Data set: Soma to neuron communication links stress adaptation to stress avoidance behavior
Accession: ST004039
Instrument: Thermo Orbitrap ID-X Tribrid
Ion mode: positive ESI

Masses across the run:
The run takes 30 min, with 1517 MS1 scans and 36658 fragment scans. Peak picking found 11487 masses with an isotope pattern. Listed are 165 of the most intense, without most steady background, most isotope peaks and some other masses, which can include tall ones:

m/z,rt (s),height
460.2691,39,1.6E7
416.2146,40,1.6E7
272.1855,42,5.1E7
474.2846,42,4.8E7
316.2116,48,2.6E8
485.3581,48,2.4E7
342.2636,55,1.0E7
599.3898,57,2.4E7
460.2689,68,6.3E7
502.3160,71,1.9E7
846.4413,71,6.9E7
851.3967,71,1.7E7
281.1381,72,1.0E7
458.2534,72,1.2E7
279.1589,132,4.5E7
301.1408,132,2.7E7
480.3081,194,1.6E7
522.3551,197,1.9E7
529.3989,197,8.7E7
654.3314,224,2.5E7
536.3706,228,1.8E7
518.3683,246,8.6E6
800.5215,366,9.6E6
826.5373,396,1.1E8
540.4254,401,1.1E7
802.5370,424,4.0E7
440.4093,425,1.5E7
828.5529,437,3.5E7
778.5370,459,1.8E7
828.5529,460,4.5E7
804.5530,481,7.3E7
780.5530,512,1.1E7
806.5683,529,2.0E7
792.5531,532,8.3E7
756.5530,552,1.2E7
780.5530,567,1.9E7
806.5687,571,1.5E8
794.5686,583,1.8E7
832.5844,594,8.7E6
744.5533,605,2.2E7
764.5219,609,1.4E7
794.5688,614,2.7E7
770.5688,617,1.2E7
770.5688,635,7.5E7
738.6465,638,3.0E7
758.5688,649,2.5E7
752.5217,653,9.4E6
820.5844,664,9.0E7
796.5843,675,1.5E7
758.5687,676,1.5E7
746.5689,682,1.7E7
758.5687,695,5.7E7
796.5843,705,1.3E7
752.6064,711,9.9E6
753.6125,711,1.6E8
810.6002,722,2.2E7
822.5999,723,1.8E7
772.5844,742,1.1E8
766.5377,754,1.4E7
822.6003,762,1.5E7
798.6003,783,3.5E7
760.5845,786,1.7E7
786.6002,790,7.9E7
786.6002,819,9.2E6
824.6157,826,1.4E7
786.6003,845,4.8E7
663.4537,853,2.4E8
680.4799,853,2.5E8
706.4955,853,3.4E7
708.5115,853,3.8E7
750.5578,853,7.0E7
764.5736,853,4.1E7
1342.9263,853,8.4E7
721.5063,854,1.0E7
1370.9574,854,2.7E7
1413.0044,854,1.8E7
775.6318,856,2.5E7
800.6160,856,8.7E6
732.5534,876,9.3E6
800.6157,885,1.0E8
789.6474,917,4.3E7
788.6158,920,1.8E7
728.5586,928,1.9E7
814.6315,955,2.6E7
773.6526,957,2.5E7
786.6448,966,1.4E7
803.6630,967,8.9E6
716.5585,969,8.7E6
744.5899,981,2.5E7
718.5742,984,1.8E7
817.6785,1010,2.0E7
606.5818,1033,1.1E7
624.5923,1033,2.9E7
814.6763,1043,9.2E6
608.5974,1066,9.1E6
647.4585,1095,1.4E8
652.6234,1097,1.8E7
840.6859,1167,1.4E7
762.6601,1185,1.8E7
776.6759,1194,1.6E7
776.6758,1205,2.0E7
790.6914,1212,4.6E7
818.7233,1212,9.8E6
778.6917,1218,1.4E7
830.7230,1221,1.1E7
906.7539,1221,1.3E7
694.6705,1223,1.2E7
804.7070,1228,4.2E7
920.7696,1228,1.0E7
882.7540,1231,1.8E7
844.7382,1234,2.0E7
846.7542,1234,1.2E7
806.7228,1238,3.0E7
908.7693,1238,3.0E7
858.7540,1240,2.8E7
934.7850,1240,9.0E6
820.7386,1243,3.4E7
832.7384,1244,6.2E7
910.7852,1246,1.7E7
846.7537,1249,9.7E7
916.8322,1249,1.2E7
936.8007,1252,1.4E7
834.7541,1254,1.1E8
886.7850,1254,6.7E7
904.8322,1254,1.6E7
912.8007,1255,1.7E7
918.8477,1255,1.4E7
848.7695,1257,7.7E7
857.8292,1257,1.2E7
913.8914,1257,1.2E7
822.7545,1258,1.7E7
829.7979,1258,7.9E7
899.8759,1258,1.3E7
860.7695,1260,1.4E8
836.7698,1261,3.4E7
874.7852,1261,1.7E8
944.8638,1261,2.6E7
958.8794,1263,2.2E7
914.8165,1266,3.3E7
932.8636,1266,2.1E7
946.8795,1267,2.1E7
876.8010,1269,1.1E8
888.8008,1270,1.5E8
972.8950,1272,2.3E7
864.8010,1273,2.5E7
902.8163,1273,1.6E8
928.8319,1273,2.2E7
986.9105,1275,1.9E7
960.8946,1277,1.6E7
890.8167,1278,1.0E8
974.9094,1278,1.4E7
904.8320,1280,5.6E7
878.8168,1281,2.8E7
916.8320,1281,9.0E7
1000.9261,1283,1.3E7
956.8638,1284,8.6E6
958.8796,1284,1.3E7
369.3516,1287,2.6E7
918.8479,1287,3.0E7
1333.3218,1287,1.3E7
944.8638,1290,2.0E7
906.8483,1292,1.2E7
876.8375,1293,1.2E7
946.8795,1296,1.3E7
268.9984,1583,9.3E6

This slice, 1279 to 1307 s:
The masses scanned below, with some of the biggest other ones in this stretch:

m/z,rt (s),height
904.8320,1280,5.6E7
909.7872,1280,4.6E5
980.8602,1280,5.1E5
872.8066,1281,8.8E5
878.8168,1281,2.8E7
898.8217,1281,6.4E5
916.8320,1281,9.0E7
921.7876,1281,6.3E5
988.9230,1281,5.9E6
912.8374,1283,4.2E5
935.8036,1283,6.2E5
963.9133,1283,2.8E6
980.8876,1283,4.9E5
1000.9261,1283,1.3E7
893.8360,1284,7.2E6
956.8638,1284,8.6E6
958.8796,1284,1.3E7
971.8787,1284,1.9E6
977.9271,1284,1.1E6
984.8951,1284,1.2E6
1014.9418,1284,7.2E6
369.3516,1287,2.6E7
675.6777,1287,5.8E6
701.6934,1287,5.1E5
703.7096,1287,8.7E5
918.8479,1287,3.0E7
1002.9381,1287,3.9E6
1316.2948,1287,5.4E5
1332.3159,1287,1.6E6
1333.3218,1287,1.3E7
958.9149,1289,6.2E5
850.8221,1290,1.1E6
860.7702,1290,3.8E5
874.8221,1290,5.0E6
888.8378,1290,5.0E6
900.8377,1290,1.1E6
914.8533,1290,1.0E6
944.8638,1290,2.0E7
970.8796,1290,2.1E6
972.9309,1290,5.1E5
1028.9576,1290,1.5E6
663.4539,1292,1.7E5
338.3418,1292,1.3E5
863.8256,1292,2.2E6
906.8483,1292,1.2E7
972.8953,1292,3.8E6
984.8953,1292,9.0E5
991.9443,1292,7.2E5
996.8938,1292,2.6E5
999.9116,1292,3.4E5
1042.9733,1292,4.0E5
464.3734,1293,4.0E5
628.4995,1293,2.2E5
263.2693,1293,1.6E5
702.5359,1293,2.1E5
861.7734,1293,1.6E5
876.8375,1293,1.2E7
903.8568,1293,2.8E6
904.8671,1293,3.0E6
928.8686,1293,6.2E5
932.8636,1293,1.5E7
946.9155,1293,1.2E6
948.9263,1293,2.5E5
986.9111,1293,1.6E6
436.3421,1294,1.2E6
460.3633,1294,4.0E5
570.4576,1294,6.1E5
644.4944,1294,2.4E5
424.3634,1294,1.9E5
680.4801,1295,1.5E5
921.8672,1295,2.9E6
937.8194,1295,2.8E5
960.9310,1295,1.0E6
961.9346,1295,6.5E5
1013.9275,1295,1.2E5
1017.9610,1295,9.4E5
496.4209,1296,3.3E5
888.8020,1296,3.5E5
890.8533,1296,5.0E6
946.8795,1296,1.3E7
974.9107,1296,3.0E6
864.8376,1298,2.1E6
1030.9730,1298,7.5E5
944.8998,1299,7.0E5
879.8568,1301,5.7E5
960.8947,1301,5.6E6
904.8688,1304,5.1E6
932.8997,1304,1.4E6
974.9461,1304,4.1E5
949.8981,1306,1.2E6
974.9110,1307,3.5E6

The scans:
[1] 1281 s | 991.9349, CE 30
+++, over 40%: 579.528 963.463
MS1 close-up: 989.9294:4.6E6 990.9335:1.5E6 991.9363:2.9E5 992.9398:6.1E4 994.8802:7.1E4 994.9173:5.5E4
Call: Tentative composition C62H123N2O6+. This ion alone may not settle the call.

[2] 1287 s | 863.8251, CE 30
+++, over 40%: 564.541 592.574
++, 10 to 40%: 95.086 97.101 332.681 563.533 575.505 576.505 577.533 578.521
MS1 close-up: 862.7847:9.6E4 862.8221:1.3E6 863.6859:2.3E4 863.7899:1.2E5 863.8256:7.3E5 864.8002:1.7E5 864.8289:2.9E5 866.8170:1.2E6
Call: Tentative composition C55H108NO5+. The selected precursor is its M+1 isotope peak.

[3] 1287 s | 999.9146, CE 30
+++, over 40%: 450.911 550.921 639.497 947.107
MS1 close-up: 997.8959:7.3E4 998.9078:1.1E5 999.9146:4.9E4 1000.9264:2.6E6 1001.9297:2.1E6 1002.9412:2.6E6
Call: Tentative composition C64H120NO6+. The selected precursor is its M+1 isotope peak.

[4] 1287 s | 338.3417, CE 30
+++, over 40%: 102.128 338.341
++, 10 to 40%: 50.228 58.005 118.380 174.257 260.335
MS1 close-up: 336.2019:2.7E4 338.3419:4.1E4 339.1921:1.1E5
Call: Ion formula C22H44NO+; adduct and structure open. This scan alone may not settle the call.

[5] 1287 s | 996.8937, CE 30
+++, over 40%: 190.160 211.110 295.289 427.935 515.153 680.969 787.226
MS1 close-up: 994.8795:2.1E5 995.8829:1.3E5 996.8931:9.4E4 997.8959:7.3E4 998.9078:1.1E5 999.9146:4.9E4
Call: Tentative composition C64H118NO6+. This scan alone may not settle the call.

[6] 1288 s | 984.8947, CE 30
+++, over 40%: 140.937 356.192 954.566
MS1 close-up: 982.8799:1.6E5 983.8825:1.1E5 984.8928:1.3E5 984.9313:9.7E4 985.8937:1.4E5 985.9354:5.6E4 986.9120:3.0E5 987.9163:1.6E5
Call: Tentative composition C63H118NO6+. Some main peaks are unassigned, so the spectrum may be mixed.

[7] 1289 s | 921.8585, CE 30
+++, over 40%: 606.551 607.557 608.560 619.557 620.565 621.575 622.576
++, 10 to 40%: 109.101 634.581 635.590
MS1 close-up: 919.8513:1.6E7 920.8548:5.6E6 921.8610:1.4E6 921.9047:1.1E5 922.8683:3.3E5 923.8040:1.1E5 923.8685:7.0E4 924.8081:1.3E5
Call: Ion formula C57H113N2O6+; adduct and structure open. This ion alone may not settle the call.

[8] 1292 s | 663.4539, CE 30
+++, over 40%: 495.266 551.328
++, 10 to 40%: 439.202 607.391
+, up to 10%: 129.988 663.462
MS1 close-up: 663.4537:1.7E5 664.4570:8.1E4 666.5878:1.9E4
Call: Likely Tris(2,4-di-tert-butylphenyl)phosphate, CC(C)(C)c1ccc(OP(=O)(Oc2ccc(C(C)(C)C)cc2C(C)(C)C)Oc2ccc(C(C)(C)C)cc2C(C)(C)C)c(C(C)(C)C)c1 (C42H63O4P, [M+H]+). Class: Organic phosphoric acids and derivatives.
Peak formulas, by exact mass:
  607.391 = C38H56O4P+ (C4H8 lost)
  551.328 = C34H48O4P+
  495.266 = C30H40O4P+
  439.202 = C26H32O4P+
Structure candidates for C42H63O4P [M+H]+, most likely first:
  Tris(2,4-di-tert-butylphenyl)phosphate, CC(C)(C)c1ccc(OP(=O)(Oc2ccc(C(C)(C)C)cc2C(C)(C)C)Oc2ccc(C(C)(C)C)cc2C(C)(C)C)c(C(C)(C)C)c1 0.80
  tris(3,5-ditert-butylphenyl) phosphate, CC(C)(C)c1cc(OP(=O)(Oc2cc(C(C)(C)C)cc(C(C)(C)C)c2)Oc2cc(C(C)(C)C)cc(C(C)(C)C)c2)cc(C(C)(C)C)c1 0.04
  other 0.16

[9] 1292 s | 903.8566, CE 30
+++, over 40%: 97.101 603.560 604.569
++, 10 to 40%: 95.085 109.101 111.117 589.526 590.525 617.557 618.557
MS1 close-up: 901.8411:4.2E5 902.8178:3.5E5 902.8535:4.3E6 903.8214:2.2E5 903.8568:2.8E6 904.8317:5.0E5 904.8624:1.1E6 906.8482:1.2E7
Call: Tentative composition C58H112NO5+. The selected precursor is its M+1 isotope peak.

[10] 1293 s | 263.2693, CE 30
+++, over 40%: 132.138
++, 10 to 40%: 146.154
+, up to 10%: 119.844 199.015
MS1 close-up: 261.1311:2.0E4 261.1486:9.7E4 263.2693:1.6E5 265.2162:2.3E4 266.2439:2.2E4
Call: Tentative composition C14H35N2O2+. This scan alone may not settle the call.
Peak formulas, by exact mass:
  146.154 = C8H20NO+
  132.138 = C7H18NO+

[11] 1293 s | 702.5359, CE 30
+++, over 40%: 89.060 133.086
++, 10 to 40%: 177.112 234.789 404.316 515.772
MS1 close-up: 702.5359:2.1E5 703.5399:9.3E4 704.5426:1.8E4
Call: Ion C35H76NO12+, likely [M+NH4]+ of C35H72O12; structure open.
Peak formulas, by exact mass:
  177.112 = C8H17O4+
  133.086 = C6H13O3+
  89.060 = C4H9O2+
Structure candidates for C35H72O12 [M+NH4]+, most likely first:
  CCCCCCCCCCCCCOCCOCCOCCOCCOCCOCCOCCOCCOCCOCCOCCO 0.46
  CC(C)CCCCCCCCCCOCCOCCOCCOCCOCCOCCOCCOCCOCCOCCOCCO 0.04
  other 0.50

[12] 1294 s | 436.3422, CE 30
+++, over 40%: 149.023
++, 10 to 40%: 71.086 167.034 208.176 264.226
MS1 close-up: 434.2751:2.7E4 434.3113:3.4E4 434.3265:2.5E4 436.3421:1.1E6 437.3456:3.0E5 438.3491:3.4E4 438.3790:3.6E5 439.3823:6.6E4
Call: Ion C26H46NO4+, likely [M+NH4]+ of C26H42O4; structure open.
Peak formulas, by exact mass:
  167.034 = C8H7O4+
  149.023 = C8H5O3+
  71.086 = C5H11+
Structure candidates for C26H42O4 [M+NH4]+, most likely first:
  Dinonyl phthalate, CCCCCCCCCOC(=O)c1ccccc1C(=O)OCCCCCCCCC 0.11
  Octyl decyl phthalate, CCCCCCCCCCOC(=O)c1ccccc1C(=O)OCCCCCCCC 0.05
  1-O-heptyl 2-O-undecyl benzene-1,2-dicarboxylate, CCCCCCCCCCCOC(=O)c1ccccc1C(=O)OCCCCCCC 0.04
  bis(2-ethylheptyl) benzene-1,2-dicarboxylate, CCCCCC(CC)COC(=O)c1ccccc1C(=O)OCC(CC)CCCCC 0.03
  other 0.77

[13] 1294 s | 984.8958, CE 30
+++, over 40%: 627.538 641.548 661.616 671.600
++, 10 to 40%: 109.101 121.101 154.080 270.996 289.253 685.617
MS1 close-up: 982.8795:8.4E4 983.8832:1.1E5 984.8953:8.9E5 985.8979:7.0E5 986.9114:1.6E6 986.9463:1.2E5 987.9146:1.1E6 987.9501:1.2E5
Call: Lipid: TG 60:4 (C63H114O6, [M+NH4]+). Only the total of carbons and double bonds is known.
Peak formulas, by exact mass:
  641.548 = C42H73O4+
  289.253 = C20H33O+
  121.101 = C9H13+
  109.101 = C8H13+

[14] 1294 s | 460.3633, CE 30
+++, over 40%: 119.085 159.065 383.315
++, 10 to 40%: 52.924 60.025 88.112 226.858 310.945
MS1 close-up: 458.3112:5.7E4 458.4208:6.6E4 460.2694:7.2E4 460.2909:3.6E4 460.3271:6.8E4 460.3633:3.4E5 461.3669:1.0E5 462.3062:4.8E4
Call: Ion formula C25H50NO6+; adduct and structure open.
Peak formulas, by exact mass:
  383.315 = C23H43O4+ (C2H7NO2 lost)
  159.065 = C7H11O4+
  119.085 = C9H11+

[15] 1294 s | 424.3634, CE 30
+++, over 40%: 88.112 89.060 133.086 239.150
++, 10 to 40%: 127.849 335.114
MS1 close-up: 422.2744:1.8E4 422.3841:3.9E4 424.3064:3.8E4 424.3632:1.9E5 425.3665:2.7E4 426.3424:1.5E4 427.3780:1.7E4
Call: Ion formula C22H50NO6+; adduct and structure open.

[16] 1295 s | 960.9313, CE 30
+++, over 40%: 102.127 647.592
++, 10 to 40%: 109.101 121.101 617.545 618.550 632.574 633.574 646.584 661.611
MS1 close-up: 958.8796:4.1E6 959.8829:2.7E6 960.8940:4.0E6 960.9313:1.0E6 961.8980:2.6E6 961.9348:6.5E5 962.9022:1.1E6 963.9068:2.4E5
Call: By mass alone: 121.101 C9H13+, 109.101 C8H13+, 102.127 C6H16N+. The spectrum may be mixed.

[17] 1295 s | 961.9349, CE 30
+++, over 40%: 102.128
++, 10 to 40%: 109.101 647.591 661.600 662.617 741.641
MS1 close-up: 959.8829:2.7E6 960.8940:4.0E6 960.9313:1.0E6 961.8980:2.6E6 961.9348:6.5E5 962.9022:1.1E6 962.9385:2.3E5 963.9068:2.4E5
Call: By mass alone: 109.101 C8H13+, 102.128 C6H16N+. The spectrum may be mixed.

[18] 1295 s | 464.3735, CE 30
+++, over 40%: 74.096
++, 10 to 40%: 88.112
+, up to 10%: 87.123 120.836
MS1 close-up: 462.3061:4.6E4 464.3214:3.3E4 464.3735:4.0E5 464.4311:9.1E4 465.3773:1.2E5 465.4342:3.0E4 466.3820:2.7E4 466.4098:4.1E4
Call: Ion formula C28H50NO4+; adduct and structure open.
Peak formulas, by exact mass:
  88.112 = C5H14N+
  74.096 = C4H12N+

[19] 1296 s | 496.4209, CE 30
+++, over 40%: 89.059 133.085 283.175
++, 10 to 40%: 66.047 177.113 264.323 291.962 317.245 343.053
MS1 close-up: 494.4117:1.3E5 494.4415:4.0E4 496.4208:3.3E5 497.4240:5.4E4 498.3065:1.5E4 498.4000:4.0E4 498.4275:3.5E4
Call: Ion C26H58NO7+, likely [M+NH4]+ of C26H54O7; structure open.
Peak formulas, by exact mass:
  283.175 = C12H27O7+

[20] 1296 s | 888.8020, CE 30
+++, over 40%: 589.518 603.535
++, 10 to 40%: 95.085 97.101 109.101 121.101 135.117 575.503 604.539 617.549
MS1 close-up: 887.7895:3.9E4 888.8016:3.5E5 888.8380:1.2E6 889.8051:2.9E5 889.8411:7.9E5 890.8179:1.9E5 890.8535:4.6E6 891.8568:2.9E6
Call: Ion C56H106NO6+, likely [M+NH4]+ of C56H102O6; structure open. Class: Glycerolipids.
Peak formulas, by exact mass:
  617.549 = C40H73O4+
  603.535 = C39H71O4+
  589.518 = C38H69O4+
  575.503 = C37H67O4+
  135.117 = C10H15+
  121.101 = C9H13+
  109.101 = C8H13+
  97.101 = C7H13+
  95.085 = C7H11+

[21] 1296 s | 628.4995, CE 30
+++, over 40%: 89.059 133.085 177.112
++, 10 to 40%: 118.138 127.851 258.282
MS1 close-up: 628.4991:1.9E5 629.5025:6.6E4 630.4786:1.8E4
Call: Tentatively CCCCCCCCCCCCCCOCCOCCOCCOCCOCCOCCOCCOCCOCCO or a related isomer (C32H66O10, [M+NH4]+).
Peak formulas, by exact mass:
  177.112 = C8H17O4+
  133.085 = C6H13O3+
  89.059 = C4H9O2+

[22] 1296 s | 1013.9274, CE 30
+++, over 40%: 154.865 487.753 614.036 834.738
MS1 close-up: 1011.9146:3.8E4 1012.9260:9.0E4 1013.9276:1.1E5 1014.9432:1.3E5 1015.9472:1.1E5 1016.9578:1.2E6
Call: Tentative composition C65H122NO6+. The selected precursor is its M+1 isotope peak.

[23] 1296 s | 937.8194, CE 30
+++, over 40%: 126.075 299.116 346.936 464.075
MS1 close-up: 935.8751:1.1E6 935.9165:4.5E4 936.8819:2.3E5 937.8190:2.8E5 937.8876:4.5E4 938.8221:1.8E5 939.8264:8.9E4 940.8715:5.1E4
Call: Ion formula C59H110NaO6+; adduct and structure open. This ion alone may not settle the call. Some main peaks are unassigned, so the spectrum may be mixed.

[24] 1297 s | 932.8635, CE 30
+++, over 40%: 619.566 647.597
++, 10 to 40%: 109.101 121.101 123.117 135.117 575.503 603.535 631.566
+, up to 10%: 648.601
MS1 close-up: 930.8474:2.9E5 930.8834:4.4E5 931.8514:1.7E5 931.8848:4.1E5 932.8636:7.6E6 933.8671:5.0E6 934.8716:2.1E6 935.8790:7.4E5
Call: Level 3: TG 56:2 | C59H110O6 | [M+NH4]+. Only the total of carbons and double bonds is known.
Peak formulas, by exact mass:
  647.597 = C42H79O4+
  631.566 = C41H75O4+
  619.566 = C40H75O4+
  603.535 = C39H71O4+
  575.503 = C37H67O4+
  135.117 = C10H15+
  123.117 = C9H15+
  121.101 = C9H13+
  109.101 = C8H13+

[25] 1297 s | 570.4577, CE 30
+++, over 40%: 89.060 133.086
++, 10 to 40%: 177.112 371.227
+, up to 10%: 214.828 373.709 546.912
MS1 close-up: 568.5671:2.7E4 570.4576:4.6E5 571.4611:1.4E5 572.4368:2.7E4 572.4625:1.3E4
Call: Ion C29H64NO9+, likely [M+NH4]+ of C29H60O9; structure open.
Peak formulas, by exact mass:
  371.227 = C16H35O9+
  177.112 = C8H17O4+
  133.086 = C6H13O3+
  89.060 = C4H9O2+
Structure candidates for C29H60O9 [M+NH4]+, most likely first:
  CCCCCCCCCCCC(C)OCCOCCOCCOCCOCCOCCOCCOCCO 0.26
  CCCCCCCCCCCCCOCCOCCOCCOCCOCCOCCOCCOCCO 0.14
  CCCCCCCCCCC(CC)OCCOCCOCCOCCOCCOCCOCCOCCO (in silico) 0.04
  CCCCCCC(CCCCCC)OCCOCCOCCOCCOCCOCCOCCOCCO (in silico) 0.03
  other 0.53

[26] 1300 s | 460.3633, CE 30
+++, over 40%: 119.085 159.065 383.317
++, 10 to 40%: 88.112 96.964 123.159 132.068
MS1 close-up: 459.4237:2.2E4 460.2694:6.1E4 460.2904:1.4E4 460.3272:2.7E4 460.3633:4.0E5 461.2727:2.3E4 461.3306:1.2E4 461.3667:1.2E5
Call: Ion formula C25H50NO6+; adduct and structure open.
Peak formulas, by exact mass:
  159.065 = C7H11O4+
  119.085 = C9H11+

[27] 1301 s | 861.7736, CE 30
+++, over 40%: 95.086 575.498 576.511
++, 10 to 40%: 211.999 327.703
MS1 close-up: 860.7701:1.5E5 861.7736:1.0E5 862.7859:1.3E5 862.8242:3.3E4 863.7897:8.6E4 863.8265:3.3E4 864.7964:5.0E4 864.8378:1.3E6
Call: Tentative composition C54H102NO6+.

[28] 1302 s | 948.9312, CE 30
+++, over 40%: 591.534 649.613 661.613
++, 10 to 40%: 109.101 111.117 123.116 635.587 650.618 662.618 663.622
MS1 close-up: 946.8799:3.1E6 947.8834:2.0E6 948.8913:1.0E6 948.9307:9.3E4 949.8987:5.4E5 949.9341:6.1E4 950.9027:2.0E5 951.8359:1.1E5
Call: Tentative composition C61H122NO5+. The spectrum may be mixed.

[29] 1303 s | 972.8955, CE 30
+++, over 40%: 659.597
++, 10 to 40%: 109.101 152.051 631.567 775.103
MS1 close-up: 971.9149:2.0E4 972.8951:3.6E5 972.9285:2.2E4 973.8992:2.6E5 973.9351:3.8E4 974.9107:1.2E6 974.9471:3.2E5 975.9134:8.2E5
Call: Lipid: TG 59:3 (C62H114O6, [M+NH4]+).
Peak formulas, by exact mass:
  659.597 = C43H79O4+
  109.101 = C8H13+

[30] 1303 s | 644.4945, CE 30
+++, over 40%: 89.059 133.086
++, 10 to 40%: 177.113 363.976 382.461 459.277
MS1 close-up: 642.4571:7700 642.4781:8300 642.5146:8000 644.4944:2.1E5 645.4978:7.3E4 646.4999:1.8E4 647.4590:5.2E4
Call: Ion C32H70NO11+, likely [M+NH4]+ of C32H66O11; structure open.
Peak formulas, by exact mass:
  133.086 = C6H13O3+
  89.059 = C4H9O2+
Structure candidates for C32H66O11 [M+NH4]+, most likely first:
  CCCCCCCCCCCCOCCOCCOCCOCCOCCOCCOCCOCCOCCOCCO 0.37
  CC(C)CC(C)CC(CC(C)C)OCCOCCOCCOCCOCCOCCOCCOCCOCCOCCO 0.06
  CCCCCCCCCCC(C)OCCOCCOCCOCCOCCOCCOCCOCCOCCOCCO (in silico) 0.04
  other 0.53

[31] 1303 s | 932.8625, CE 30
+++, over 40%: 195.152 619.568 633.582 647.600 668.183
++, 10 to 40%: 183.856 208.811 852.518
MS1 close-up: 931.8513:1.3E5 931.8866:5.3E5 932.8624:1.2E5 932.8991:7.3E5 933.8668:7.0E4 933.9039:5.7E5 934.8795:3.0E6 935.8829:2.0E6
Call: Ion formula C59H114NO6+; adduct and structure open. This scan alone may not settle the call. The spectrum may be mixed.

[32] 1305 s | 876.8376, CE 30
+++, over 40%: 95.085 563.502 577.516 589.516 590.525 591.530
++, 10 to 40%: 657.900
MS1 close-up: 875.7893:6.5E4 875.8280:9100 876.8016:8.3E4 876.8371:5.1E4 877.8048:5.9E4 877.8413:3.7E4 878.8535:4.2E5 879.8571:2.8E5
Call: Ion formula C56H110NO5+; adduct and structure open. The spectrum may be mixed.
Peak formulas, by exact mass:
  590.525 = C38H70O4+•
  577.516 = C37H69O4+
  563.502 = C36H67O4+
  95.085 = C7H11+

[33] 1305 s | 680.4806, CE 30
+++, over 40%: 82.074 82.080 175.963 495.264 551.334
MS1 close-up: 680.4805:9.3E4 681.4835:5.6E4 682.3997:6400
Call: Ion formula C42H67NO4P+; adduct and structure open. This ion alone may not settle the call. Some main peaks are unassigned, so the spectrum may be mixed.

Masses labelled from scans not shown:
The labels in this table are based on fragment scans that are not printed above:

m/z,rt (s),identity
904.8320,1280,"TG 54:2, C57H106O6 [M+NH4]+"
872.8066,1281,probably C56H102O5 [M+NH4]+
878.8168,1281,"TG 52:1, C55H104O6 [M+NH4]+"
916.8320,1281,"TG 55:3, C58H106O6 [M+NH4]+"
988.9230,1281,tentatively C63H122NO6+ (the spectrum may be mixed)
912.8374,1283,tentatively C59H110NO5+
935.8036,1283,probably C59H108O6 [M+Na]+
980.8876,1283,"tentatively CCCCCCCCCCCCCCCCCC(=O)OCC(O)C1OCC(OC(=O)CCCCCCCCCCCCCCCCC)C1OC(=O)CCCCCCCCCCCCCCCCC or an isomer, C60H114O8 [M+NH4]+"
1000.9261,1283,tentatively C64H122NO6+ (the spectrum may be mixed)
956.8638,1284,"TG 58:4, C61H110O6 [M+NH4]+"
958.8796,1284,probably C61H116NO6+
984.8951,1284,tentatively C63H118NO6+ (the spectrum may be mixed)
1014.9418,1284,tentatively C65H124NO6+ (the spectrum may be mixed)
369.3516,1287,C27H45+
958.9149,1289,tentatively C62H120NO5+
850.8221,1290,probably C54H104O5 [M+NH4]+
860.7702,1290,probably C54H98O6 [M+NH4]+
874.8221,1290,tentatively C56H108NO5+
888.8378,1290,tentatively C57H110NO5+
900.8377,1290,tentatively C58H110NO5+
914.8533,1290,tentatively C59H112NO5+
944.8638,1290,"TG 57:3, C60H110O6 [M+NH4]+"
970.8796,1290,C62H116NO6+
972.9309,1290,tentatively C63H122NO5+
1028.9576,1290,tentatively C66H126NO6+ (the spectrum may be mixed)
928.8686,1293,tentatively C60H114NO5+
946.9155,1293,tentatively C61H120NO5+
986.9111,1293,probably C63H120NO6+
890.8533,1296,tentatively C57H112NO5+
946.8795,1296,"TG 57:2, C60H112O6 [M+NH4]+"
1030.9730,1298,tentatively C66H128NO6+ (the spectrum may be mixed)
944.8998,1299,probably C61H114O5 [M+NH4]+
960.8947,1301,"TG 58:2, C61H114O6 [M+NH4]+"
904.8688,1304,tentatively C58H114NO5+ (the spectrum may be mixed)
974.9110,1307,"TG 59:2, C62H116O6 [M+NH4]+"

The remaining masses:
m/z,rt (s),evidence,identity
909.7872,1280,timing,probably [M+Na]+ of the molecule that gives 904.8320 (TG 54:2)
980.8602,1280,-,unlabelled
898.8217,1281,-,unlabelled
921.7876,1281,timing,probably [M+Na]+ of the molecule that gives 916.8320 (TG 55:3)
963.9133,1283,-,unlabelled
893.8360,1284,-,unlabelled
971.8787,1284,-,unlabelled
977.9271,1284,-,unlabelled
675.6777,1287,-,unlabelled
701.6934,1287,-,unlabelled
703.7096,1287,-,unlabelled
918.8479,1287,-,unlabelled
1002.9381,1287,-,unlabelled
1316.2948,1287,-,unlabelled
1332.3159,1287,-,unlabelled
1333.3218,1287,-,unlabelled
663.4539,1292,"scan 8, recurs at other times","likely Tris(2,4-di-tert-butylphenyl)phosphate, C42H63O4P [M+H]+, usually a lab contaminant (perhaps background, or a peak's tail)"
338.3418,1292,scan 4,probably C22H44NO+
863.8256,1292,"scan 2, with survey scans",probably an isotope peak of 862.8221
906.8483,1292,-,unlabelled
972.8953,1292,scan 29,"TG 59:3, C62H114O6 [M+NH4]+"
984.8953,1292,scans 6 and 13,"TG 60:4, C63H114O6 [M+NH4]+"
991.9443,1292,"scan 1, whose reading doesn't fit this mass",unlabelled
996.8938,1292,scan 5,tentatively C64H118NO6+
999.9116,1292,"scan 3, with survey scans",probably an isotope peak of 998.9107
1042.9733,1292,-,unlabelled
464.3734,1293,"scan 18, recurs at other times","C28H50NO4+ (perhaps background, or a peak's tail)"
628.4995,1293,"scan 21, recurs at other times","tentatively CCCCCCCCCCCCCCOCCOCCOCCOCCOCCOCCOCCOCCOCCO or an isomer, C32H66O10 [M+NH4]+, usually a lab contaminant (perhaps background, or a peak's tail)"
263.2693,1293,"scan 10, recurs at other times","tentatively C14H35N2O2+ (perhaps background, or a peak's tail)"
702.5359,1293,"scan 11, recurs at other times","probably C35H72O12 [M+NH4]+ (perhaps background, or a peak's tail)"
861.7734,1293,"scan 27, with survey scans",probably an isotope peak of 860.7702
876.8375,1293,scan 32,C56H110NO5+ (the spectrum may be mixed)
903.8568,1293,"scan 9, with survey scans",probably an isotope peak of 902.8533
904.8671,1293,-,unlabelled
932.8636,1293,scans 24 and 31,"TG 56:2, C59H110O6 [M+NH4]+"
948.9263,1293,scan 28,tentatively C61H122NO5+ (the spectrum may be mixed)
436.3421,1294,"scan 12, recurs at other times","probably C26H42O4 [M+NH4]+ (perhaps background, or a peak's tail)"
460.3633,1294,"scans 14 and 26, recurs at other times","C25H50NO6+ (perhaps background, or a peak's tail)"
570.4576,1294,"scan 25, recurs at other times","probably C29H60O9 [M+NH4]+ (perhaps background, or a peak's tail)"
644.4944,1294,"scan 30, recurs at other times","probably C32H66O11 [M+NH4]+ (perhaps background, or a peak's tail)"
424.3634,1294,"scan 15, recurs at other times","C22H50NO6+ (perhaps background, or a peak's tail)"
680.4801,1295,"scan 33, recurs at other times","probably C42H67NO4P+ (the spectrum may be mixed) (perhaps background, or a peak's tail)"
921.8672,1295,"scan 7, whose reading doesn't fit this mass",unlabelled
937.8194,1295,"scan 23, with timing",probably [M+Na]+ of the molecule that gives 932.8636 (TG 56:2)
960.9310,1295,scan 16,unlabelled
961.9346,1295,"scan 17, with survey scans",probably an isotope peak of 960.9310
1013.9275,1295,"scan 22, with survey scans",probably an isotope peak of 1012.9263
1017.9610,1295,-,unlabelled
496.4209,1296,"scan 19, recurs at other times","probably C26H54O7 [M+NH4]+ (perhaps background, or a peak's tail)"
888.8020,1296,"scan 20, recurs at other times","probably C56H102O6 [M+NH4]+ (perhaps background, or a peak's tail)"
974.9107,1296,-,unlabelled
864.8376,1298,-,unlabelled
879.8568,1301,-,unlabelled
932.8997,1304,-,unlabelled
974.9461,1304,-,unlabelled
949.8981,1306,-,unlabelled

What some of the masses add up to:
- At 1280 s, 2 masses probably come from one molecule, TG 54:2 (C57H106O6): 904.8320 [M+NH4]+ and 909.7872 [M+Na]+.
- At 1281 s, 2 masses probably come from one molecule, TG 55:3 (C58H106O6): 916.8320 [M+NH4]+ and 921.7876 [M+Na]+.
- At 1293 s, 2 masses probably come from one molecule, TG 56:2 (C59H110O6): 932.8636 [M+NH4]+ and 937.8194 [M+Na]+.